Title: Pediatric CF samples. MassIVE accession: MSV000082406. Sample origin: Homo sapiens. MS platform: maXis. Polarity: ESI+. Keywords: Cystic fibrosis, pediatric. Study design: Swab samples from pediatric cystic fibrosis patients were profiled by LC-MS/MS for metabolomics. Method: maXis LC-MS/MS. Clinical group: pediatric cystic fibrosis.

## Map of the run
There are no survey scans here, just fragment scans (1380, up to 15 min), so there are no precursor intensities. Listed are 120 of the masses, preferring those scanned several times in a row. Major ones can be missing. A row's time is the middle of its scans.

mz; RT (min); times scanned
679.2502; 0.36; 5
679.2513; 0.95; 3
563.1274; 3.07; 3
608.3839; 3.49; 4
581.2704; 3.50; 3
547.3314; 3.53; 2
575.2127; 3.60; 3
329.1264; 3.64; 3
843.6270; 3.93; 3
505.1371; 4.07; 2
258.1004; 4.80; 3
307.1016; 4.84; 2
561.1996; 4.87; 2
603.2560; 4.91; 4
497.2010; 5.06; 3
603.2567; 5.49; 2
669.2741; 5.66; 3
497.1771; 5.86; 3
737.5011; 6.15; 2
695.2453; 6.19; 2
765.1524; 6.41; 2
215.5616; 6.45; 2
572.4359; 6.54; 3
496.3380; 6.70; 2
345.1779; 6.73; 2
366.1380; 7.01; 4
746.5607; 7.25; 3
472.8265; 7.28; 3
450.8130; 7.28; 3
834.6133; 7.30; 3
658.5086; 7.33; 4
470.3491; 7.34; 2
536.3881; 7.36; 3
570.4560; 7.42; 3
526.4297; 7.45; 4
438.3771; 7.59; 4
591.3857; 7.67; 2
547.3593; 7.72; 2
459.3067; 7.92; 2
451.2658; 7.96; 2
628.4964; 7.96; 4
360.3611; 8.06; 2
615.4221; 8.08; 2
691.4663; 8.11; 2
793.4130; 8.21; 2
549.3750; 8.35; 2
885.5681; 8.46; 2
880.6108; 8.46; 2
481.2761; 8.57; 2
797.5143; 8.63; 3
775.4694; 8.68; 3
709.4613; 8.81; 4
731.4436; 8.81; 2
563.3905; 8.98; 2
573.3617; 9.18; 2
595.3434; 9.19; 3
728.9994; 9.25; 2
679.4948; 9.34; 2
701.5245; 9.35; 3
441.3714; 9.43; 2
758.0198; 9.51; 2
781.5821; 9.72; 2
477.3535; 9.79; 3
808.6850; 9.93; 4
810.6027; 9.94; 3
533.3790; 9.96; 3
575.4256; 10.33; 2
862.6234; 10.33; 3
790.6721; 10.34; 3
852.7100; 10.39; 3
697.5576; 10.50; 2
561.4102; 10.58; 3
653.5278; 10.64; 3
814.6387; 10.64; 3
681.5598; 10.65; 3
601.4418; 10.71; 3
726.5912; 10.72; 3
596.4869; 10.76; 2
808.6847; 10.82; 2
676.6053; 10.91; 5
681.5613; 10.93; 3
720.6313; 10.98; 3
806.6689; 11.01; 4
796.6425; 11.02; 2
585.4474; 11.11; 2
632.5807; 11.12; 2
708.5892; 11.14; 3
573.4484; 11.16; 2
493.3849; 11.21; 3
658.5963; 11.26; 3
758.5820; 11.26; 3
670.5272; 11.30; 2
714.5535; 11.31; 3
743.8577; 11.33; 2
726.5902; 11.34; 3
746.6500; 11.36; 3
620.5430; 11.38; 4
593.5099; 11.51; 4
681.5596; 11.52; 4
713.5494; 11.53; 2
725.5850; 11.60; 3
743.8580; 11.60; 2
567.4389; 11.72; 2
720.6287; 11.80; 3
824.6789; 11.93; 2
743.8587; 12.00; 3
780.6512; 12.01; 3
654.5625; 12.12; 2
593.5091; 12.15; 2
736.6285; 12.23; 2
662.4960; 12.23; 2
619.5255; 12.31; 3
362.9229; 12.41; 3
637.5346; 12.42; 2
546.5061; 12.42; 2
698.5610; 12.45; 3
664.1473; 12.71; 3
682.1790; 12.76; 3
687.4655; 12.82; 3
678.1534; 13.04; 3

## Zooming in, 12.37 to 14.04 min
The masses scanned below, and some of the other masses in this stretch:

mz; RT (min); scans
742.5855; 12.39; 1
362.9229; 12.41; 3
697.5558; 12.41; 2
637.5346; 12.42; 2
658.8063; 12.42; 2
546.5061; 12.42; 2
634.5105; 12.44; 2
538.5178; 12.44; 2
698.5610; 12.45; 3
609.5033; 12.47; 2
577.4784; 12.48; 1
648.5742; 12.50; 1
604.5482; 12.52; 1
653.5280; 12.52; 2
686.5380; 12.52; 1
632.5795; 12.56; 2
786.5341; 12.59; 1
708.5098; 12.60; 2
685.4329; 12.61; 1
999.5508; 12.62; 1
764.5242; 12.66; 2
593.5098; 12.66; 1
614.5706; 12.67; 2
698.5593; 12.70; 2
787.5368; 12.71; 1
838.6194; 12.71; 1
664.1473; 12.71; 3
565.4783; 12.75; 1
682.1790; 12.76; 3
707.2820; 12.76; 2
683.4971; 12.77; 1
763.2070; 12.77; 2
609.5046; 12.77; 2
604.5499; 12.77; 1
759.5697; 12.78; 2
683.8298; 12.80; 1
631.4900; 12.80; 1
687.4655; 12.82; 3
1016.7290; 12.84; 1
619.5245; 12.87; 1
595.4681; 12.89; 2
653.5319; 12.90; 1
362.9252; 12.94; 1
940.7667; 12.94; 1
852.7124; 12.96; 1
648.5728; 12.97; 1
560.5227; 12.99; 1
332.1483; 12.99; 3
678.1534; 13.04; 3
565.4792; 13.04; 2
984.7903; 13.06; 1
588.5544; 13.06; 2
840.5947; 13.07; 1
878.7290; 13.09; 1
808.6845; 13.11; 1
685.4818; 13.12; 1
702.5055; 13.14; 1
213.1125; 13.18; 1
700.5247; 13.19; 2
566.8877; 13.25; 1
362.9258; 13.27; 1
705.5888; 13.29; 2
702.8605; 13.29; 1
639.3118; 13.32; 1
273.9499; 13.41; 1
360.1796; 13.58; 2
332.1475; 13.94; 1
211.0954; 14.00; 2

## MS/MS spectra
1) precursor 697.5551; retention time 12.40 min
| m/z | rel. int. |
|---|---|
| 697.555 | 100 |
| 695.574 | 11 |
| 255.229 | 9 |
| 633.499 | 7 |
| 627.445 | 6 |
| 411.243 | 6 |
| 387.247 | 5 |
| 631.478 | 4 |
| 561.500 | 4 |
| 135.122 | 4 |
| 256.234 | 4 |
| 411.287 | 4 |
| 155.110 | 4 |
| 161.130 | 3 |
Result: No confident formula. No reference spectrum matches.

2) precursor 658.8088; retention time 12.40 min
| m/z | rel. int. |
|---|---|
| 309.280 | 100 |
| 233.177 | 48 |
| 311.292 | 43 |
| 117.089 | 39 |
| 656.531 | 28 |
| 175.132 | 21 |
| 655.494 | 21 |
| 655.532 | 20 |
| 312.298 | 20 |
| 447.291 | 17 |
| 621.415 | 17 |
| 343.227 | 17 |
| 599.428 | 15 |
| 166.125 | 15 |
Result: No confident formula. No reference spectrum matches.

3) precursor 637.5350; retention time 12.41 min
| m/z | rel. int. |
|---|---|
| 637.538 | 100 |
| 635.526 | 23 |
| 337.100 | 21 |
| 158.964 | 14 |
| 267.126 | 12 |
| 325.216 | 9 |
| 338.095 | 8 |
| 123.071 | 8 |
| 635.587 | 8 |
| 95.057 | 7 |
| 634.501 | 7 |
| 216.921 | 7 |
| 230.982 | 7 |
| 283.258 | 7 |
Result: Tentative composition C39H73O6+. This scan alone may not settle the call.

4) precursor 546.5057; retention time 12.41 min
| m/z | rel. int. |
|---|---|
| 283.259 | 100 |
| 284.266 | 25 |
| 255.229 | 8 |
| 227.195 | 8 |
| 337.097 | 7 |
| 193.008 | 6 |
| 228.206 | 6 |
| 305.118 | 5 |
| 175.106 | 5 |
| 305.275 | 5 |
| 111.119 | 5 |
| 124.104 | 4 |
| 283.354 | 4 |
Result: Tentative composition C32H68NO5+. This scan alone may not settle the call. Some main peaks are unassigned, so the spectrum may be mixed.

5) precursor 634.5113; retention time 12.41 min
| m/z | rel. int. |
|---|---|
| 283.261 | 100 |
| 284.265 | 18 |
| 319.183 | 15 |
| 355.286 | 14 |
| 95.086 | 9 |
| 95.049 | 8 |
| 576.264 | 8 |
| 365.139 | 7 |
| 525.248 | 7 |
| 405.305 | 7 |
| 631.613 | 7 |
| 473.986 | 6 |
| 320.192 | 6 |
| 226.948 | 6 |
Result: Fragments with one fitting formula: 95.086 C7H11+. No confident formula. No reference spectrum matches.

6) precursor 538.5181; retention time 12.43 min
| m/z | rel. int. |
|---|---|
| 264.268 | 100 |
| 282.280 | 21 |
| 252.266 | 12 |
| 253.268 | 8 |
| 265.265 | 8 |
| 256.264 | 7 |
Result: The fragments point to ceramide: Cer 18:1;O2/16:0, C34H67NO3, [M+H]+.
Annotated peaks: 282.280 = C18H36NO+; 264.268 = C18H34N+

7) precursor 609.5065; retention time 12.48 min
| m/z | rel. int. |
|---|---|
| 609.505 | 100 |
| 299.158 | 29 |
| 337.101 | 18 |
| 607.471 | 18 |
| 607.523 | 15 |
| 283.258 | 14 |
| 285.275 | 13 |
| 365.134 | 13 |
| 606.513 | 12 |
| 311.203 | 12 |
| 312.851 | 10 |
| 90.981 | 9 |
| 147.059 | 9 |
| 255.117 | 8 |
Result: Tentative composition C37H69O6+. This scan alone may not settle the call. Some main peaks are unassigned, so the spectrum may be mixed.

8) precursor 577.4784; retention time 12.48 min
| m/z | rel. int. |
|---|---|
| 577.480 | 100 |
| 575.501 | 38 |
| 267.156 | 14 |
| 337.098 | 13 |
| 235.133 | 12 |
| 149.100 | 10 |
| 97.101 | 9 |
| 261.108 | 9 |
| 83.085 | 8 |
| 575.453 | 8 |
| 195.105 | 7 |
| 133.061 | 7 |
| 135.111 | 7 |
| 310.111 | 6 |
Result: Tentative composition C34H66NaO5+. This ion alone may not settle the call.

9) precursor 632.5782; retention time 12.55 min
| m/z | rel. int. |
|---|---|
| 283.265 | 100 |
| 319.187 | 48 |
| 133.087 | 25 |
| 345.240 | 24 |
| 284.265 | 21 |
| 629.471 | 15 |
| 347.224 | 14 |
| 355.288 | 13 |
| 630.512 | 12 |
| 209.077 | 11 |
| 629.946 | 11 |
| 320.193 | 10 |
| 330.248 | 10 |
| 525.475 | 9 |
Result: Ion formula C37H78NO6+; adduct and structure open. This scan alone may not settle the call.

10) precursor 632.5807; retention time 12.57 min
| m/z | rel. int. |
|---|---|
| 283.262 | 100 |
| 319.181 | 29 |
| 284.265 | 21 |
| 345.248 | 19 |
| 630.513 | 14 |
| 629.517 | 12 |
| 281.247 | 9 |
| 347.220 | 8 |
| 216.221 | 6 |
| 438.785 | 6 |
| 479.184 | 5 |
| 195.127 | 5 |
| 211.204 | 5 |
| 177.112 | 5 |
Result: Tentatively CCCCCCCCCCCCCCCC(=O)OCCOCCOCCOCCOCCCCCCCCCCCCC or a related isomer (C37H74O6, [M+NH4]+). Class: Fatty Acyls. This scan alone may not settle the call.
Annotated peaks: 283.262 = C18H35O2+; 281.247 = C18H33O2+; 211.204 = C14H27O+
Candidates for C37H74O6 [M+NH4]+, with the chance of each: CCCCCCCCCCCCCCCC(=O)OCCOCCOCCOCCOCCCCCCCCCCCCC 0.36; none of these 0.64

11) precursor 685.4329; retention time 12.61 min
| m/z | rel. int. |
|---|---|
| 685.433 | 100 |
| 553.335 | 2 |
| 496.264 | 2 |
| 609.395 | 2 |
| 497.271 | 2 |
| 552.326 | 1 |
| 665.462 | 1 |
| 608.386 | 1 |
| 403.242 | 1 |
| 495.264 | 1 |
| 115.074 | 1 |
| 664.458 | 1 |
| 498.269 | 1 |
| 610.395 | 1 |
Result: Tentative composition C42H63NaO4P+. This ion alone may not settle the call.

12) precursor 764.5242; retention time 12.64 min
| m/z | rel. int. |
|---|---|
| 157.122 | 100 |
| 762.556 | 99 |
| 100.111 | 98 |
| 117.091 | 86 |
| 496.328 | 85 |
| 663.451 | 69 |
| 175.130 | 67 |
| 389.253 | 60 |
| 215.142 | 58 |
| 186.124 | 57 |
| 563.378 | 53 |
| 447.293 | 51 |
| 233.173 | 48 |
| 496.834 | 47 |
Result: Fragments with one fitting formula: 157.122 C9H17O2+, 100.111 C6H14N+. No confident formula. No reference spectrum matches.

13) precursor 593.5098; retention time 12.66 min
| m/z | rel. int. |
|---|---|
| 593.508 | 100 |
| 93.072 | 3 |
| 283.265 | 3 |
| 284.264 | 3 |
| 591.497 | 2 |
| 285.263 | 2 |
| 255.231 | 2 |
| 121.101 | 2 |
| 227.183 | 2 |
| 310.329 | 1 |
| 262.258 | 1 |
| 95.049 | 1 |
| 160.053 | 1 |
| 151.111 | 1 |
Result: Tentative composition C35H70NaO5+. This ion alone may not settle the call.

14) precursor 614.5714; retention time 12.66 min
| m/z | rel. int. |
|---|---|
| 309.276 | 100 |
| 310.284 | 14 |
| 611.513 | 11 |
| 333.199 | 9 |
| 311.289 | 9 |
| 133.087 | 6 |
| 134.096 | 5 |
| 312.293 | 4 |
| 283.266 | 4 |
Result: Tentative composition C37H76NO5+. This scan alone may not settle the call.

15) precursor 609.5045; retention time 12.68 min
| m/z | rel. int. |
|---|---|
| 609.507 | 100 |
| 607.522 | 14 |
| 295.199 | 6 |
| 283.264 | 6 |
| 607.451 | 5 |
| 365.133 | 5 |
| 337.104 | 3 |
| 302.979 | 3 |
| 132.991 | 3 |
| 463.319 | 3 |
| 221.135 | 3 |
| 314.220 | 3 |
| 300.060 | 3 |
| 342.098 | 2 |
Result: Tentative composition C37H69O6+. This scan alone may not settle the call.

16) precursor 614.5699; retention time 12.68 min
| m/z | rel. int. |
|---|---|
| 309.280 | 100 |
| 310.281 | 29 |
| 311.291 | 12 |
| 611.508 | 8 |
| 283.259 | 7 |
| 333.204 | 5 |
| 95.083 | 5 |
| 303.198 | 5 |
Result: C37H76NO5+; most likely C37H72O5 as [M+NH4]+. No structure assigned.
Annotated peaks: 309.280 = C20H37O2+

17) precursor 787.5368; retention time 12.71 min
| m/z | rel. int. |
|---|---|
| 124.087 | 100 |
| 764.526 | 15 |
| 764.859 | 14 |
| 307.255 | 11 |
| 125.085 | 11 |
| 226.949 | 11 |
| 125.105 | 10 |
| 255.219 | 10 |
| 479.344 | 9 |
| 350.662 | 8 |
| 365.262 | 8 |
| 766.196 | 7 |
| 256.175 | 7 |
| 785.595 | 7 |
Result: Fragments with one fitting formula: 124.087 C6H10N3+. No confident formula. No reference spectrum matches.

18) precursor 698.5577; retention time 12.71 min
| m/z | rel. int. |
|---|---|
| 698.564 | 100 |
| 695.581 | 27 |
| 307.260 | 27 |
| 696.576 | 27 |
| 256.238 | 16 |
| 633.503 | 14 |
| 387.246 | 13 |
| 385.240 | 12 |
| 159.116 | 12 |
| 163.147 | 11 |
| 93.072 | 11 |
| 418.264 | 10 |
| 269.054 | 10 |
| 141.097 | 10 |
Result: Fragments with one fitting formula: 163.147 C12H19+, 159.116 C12H15+. No confident formula. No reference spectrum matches.

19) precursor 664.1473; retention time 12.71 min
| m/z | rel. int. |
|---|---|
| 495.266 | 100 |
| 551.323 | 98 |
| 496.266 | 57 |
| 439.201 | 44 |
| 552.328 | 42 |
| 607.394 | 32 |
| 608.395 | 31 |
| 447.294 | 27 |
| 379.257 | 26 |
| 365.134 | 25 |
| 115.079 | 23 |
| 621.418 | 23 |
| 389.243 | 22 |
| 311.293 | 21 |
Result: No confident formula. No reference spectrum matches.

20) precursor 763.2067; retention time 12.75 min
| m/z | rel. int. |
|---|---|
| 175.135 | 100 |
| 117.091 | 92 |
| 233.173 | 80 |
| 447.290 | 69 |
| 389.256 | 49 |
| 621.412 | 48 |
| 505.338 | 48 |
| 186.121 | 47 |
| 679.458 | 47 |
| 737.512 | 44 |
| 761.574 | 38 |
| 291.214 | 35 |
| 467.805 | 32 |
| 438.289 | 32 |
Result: Fragments with one fitting formula: 117.091 C6H13O2+. No confident formula. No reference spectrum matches.

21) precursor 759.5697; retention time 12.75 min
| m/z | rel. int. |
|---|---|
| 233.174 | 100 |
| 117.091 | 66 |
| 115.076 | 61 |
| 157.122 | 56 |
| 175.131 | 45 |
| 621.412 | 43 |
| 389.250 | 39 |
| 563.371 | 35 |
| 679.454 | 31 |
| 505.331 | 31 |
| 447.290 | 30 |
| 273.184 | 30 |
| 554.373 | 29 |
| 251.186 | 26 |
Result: Tentatively the lipid PC 34:2 (C42H80NO8P, [M+H]+). The selected precursor is its M+1 isotope peak.

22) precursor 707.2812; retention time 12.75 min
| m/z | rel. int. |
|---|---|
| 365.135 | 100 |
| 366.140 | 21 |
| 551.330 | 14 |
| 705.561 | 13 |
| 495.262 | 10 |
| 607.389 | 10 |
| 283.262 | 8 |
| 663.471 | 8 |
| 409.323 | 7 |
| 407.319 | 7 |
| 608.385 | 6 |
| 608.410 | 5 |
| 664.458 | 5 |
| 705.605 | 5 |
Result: Tentative composition C40H44NaO10+.
Annotated peaks: 495.262 = C35H36NaO+

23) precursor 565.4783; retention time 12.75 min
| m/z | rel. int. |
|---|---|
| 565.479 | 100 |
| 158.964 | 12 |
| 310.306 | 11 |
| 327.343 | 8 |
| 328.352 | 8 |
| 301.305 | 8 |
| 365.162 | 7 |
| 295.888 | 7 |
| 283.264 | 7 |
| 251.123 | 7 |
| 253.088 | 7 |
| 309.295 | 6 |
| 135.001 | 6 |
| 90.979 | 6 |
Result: Tentative composition C33H66NaO5+. This ion alone may not settle the call.

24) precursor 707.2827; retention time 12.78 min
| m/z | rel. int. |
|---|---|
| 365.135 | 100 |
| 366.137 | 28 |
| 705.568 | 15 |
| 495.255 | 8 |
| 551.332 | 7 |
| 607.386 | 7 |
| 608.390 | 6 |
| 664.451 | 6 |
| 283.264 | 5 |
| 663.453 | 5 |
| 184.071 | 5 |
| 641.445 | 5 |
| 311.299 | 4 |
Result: Tentative composition C40H44NaO10+. This scan alone may not settle the call.

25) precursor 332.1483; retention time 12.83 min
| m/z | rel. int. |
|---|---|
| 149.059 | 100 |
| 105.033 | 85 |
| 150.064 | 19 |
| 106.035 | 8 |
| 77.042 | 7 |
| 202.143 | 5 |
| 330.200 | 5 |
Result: C18H18O5, seen as [M+NH4]+; assigned to Diethylene glycol dibenzoate, O=C(OCCOCCOC(=O)c1ccccc1)c1ccccc1. Class: Benzene and substituted derivatives.
Annotated peaks: 149.059 = C9H9O2+ (piece *CCOC(=O)c1ccccc1); 105.033 = C7H5O+ benzoyl
Candidates for C18H18O5 [M+NH4]+, with the chance of each: Diethylene glycol dibenzoate, O=C(OCCOCCOC(=O)c1ccccc1)c1ccccc1 0.95; none of these 0.05

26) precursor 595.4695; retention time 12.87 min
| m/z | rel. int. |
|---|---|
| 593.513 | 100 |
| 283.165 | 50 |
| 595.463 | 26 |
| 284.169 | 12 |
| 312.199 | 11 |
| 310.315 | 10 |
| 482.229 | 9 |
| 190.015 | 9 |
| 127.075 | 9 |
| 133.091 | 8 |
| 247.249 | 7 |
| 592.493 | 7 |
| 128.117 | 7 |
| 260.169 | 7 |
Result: Tentative composition C39H63O4+. This scan alone may not settle the call. Some main peaks are unassigned, so the spectrum may be mixed.

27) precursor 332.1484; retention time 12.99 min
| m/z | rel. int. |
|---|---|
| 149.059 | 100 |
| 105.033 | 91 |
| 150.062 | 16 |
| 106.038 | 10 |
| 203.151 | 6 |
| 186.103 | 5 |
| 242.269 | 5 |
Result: C18H18O5, seen as [M+NH4]+; assigned to Diethylene glycol dibenzoate, O=C(OCCOCCOC(=O)c1ccccc1)c1ccccc1. Class: Benzene and substituted derivatives.
Annotated peaks: 149.059 = C9H9O2+ (piece *CCOC(=O)c1ccccc1); 105.033 = C7H5O+ benzoyl
Candidates for C18H18O5 [M+NH4]+, with the chance of each: Diethylene glycol dibenzoate, O=C(OCCOCCOC(=O)c1ccccc1)c1ccccc1 0.95; none of these 0.05

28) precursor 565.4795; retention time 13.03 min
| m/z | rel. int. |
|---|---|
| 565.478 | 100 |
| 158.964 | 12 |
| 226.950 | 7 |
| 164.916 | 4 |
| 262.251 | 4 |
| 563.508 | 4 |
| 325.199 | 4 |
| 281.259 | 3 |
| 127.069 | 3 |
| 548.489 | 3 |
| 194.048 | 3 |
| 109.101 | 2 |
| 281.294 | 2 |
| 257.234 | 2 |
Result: Tentative composition C33H66NaO5+. This ion alone may not settle the call.

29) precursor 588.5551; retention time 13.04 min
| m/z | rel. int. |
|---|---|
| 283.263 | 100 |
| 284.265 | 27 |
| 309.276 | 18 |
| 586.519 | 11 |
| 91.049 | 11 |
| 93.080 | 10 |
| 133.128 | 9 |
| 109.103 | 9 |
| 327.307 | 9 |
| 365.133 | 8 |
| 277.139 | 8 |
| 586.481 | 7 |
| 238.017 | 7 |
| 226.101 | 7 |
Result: C35H74NO5+; most likely C35H70O5 as [M+NH4]+. No structure assigned. This scan alone may not settle the call.
Annotated peaks: 283.263 = C18H35O2+
Candidates for C35H70O5 [M+NH4]+, with the chance of each: 2-[2-(2-tridecoxyethoxy)ethoxy]ethyl hexadecanoate, CCCCCCCCCCCCCCCC(=O)OCCOCCOCCOCCCCCCCCCCCCC 0.42; none of these 0.58

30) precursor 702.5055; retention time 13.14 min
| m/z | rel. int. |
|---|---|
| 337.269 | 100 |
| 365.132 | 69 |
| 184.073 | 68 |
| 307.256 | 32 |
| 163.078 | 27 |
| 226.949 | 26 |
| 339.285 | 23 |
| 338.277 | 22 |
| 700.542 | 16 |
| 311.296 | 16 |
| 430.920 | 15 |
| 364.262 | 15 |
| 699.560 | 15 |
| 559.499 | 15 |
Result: Lipid: PC 30:2 (C38H72NO8P, [M+H]+). Sum composition; the individual chains are not resolved.
Annotated peaks: 184.073 = C5H15NO4P+

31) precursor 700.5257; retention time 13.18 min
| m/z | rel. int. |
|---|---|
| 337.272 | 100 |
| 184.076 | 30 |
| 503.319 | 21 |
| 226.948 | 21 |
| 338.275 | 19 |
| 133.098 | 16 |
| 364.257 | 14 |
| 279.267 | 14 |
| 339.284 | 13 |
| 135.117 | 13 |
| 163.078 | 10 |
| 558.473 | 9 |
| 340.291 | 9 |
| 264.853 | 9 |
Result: Ion formula C39H75NO7P+; adduct and structure open. Class: Glycerophospholipids.
Annotated peaks: 337.272 = C21H37O3+; 279.267 = C19H35O+; 184.076 = C12H10NO+; 135.117 = C10H15+

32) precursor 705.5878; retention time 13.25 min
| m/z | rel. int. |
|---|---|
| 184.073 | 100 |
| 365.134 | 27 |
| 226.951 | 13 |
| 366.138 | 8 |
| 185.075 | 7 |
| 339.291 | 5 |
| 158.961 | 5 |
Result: Level 3: SM 34:0;O2 | C39H81N2O6P | [M+H]+. Sum composition; the individual chains are not resolved.
Annotated peaks: 184.073 = C5H15NO4P+

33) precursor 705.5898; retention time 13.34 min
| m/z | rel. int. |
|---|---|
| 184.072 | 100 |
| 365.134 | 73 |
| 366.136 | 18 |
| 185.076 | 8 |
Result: [M+H]+ of SM 34:0;O2, C39H81N2O6P (rule-based lipid annotation). Sum composition; the individual chains are not resolved.
Annotated peaks: 184.072 = C5H15NO4P+

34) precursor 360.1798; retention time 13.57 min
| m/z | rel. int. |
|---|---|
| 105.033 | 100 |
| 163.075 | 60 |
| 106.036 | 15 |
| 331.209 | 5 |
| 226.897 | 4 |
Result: Ion formula C20H26NO5+; adduct and structure open. This scan alone may not settle the call.
Annotated peaks: 163.075 = C10H11O2+; 105.033 = C7H5O+

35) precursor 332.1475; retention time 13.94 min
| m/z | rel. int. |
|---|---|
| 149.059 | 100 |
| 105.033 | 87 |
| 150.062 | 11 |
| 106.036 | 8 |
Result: C18H18O5, seen as [M+NH4]+; assigned to Diethylene glycol dibenzoate, O=C(OCCOCCOC(=O)c1ccccc1)c1ccccc1. Class: Benzene and substituted derivatives.
Annotated peaks: 149.059 = C9H9O2+ (piece *CCOC(=O)c1ccccc1); 105.033 = C7H5O+ benzoyl
Candidates for C18H18O5 [M+NH4]+, with the chance of each: Diethylene glycol dibenzoate, O=C(OCCOCCOC(=O)c1ccccc1)c1ccccc1 0.96; none of these 0.04

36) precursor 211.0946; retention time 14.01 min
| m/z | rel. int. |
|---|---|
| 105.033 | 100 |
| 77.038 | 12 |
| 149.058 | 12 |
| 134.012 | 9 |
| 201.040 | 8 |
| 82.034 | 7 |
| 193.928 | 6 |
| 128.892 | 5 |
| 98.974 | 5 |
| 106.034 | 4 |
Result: Tentative composition C11H15O4+. This spectrum alone may not be enough to confirm it.
Annotated peaks: 105.033 = C7H5O+; 77.038 = C6H5+
Candidates for C11H14O4 [M+H]+, with the chance of each: 2-(2-Hydroxyethoxy)ethyl benzoate, O=C(OCCOCCO)c1ccccc1 0.46; none of these 0.54

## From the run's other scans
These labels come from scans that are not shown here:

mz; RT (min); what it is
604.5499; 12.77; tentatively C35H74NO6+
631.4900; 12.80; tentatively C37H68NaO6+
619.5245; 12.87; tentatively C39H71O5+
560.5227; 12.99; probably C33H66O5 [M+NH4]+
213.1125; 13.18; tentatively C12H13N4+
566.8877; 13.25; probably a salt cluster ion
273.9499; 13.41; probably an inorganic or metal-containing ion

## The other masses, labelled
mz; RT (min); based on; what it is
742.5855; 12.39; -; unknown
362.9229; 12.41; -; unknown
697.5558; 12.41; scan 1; unknown
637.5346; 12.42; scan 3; tentatively C39H73O6+
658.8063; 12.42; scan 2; unknown
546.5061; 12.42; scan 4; tentatively C32H68NO5+ (the spectrum may be mixed)
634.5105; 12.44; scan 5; unknown
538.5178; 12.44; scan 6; Cer 18:1;O2/16:0, C34H67NO3 [M+H]+
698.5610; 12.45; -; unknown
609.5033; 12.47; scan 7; tentatively C37H69O6+ (the spectrum may be mixed)
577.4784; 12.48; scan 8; tentatively C34H66NaO5+
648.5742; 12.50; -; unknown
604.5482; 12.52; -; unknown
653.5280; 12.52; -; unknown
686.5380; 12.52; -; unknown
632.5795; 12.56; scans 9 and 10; tentatively CCCCCCCCCCCCCCCC(=O)OCCOCCOCCOCCOCCCCCCCCCCCCC or an isomer, C37H74O6 [M+NH4]+, usually a lab contaminant
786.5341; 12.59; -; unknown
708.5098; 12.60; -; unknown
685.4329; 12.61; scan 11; tentatively C42H63NaO4P+
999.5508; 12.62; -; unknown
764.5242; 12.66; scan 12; unknown
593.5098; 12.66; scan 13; tentatively C35H70NaO5+
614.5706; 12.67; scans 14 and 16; probably C37H72O5 [M+NH4]+
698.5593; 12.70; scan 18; unknown
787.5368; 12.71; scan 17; unknown
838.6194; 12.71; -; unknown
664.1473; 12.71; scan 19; unknown
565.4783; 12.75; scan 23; tentatively C33H66NaO5+
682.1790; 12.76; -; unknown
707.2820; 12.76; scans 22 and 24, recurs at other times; tentatively C40H44NaO10+ (perhaps background, or a peak's tail)
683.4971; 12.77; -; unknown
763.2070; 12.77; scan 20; unknown
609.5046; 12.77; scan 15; tentatively C37H69O6+
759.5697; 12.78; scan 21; perhaps an isotope peak of C42H81NO8P+
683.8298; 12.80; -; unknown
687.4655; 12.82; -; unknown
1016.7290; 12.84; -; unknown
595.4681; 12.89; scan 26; tentatively C39H63O4+ (the spectrum may be mixed)
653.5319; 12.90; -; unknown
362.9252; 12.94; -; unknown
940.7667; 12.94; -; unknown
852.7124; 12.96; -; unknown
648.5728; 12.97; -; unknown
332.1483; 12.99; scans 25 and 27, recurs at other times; Diethylene glycol dibenzoate, C18H18O5 [M+NH4]+, usually a lab contaminant (perhaps background, or a peak's tail)
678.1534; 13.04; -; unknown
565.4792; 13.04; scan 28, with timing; probably [M+Na]+ of the molecule that gives 560.5227 (C33H66O5)
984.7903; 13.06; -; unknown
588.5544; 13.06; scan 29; probably C35H70O5 [M+NH4]+
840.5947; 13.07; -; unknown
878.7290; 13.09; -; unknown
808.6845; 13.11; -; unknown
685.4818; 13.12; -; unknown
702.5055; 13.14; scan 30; PC 30:2, C38H72NO8P [M+H]+
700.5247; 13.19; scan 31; C39H75NO7P+
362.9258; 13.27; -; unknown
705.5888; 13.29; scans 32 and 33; SM 34:0;O2, C39H81N2O6P [M+H]+
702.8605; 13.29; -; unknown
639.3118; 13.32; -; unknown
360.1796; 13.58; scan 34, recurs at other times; probably C20H26NO5+ (perhaps background, or a peak's tail)
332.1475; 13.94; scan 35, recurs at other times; Diethylene glycol dibenzoate, C18H18O5 [M+NH4]+, usually a lab contaminant (perhaps background, or a peak's tail)
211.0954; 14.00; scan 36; tentatively C11H15O4+

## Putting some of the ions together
- At 12.99 min, 2 masses probably come from one molecule, C33H66O5: 560.5227 [M+NH4]+ and 565.4792 [M+Na]+.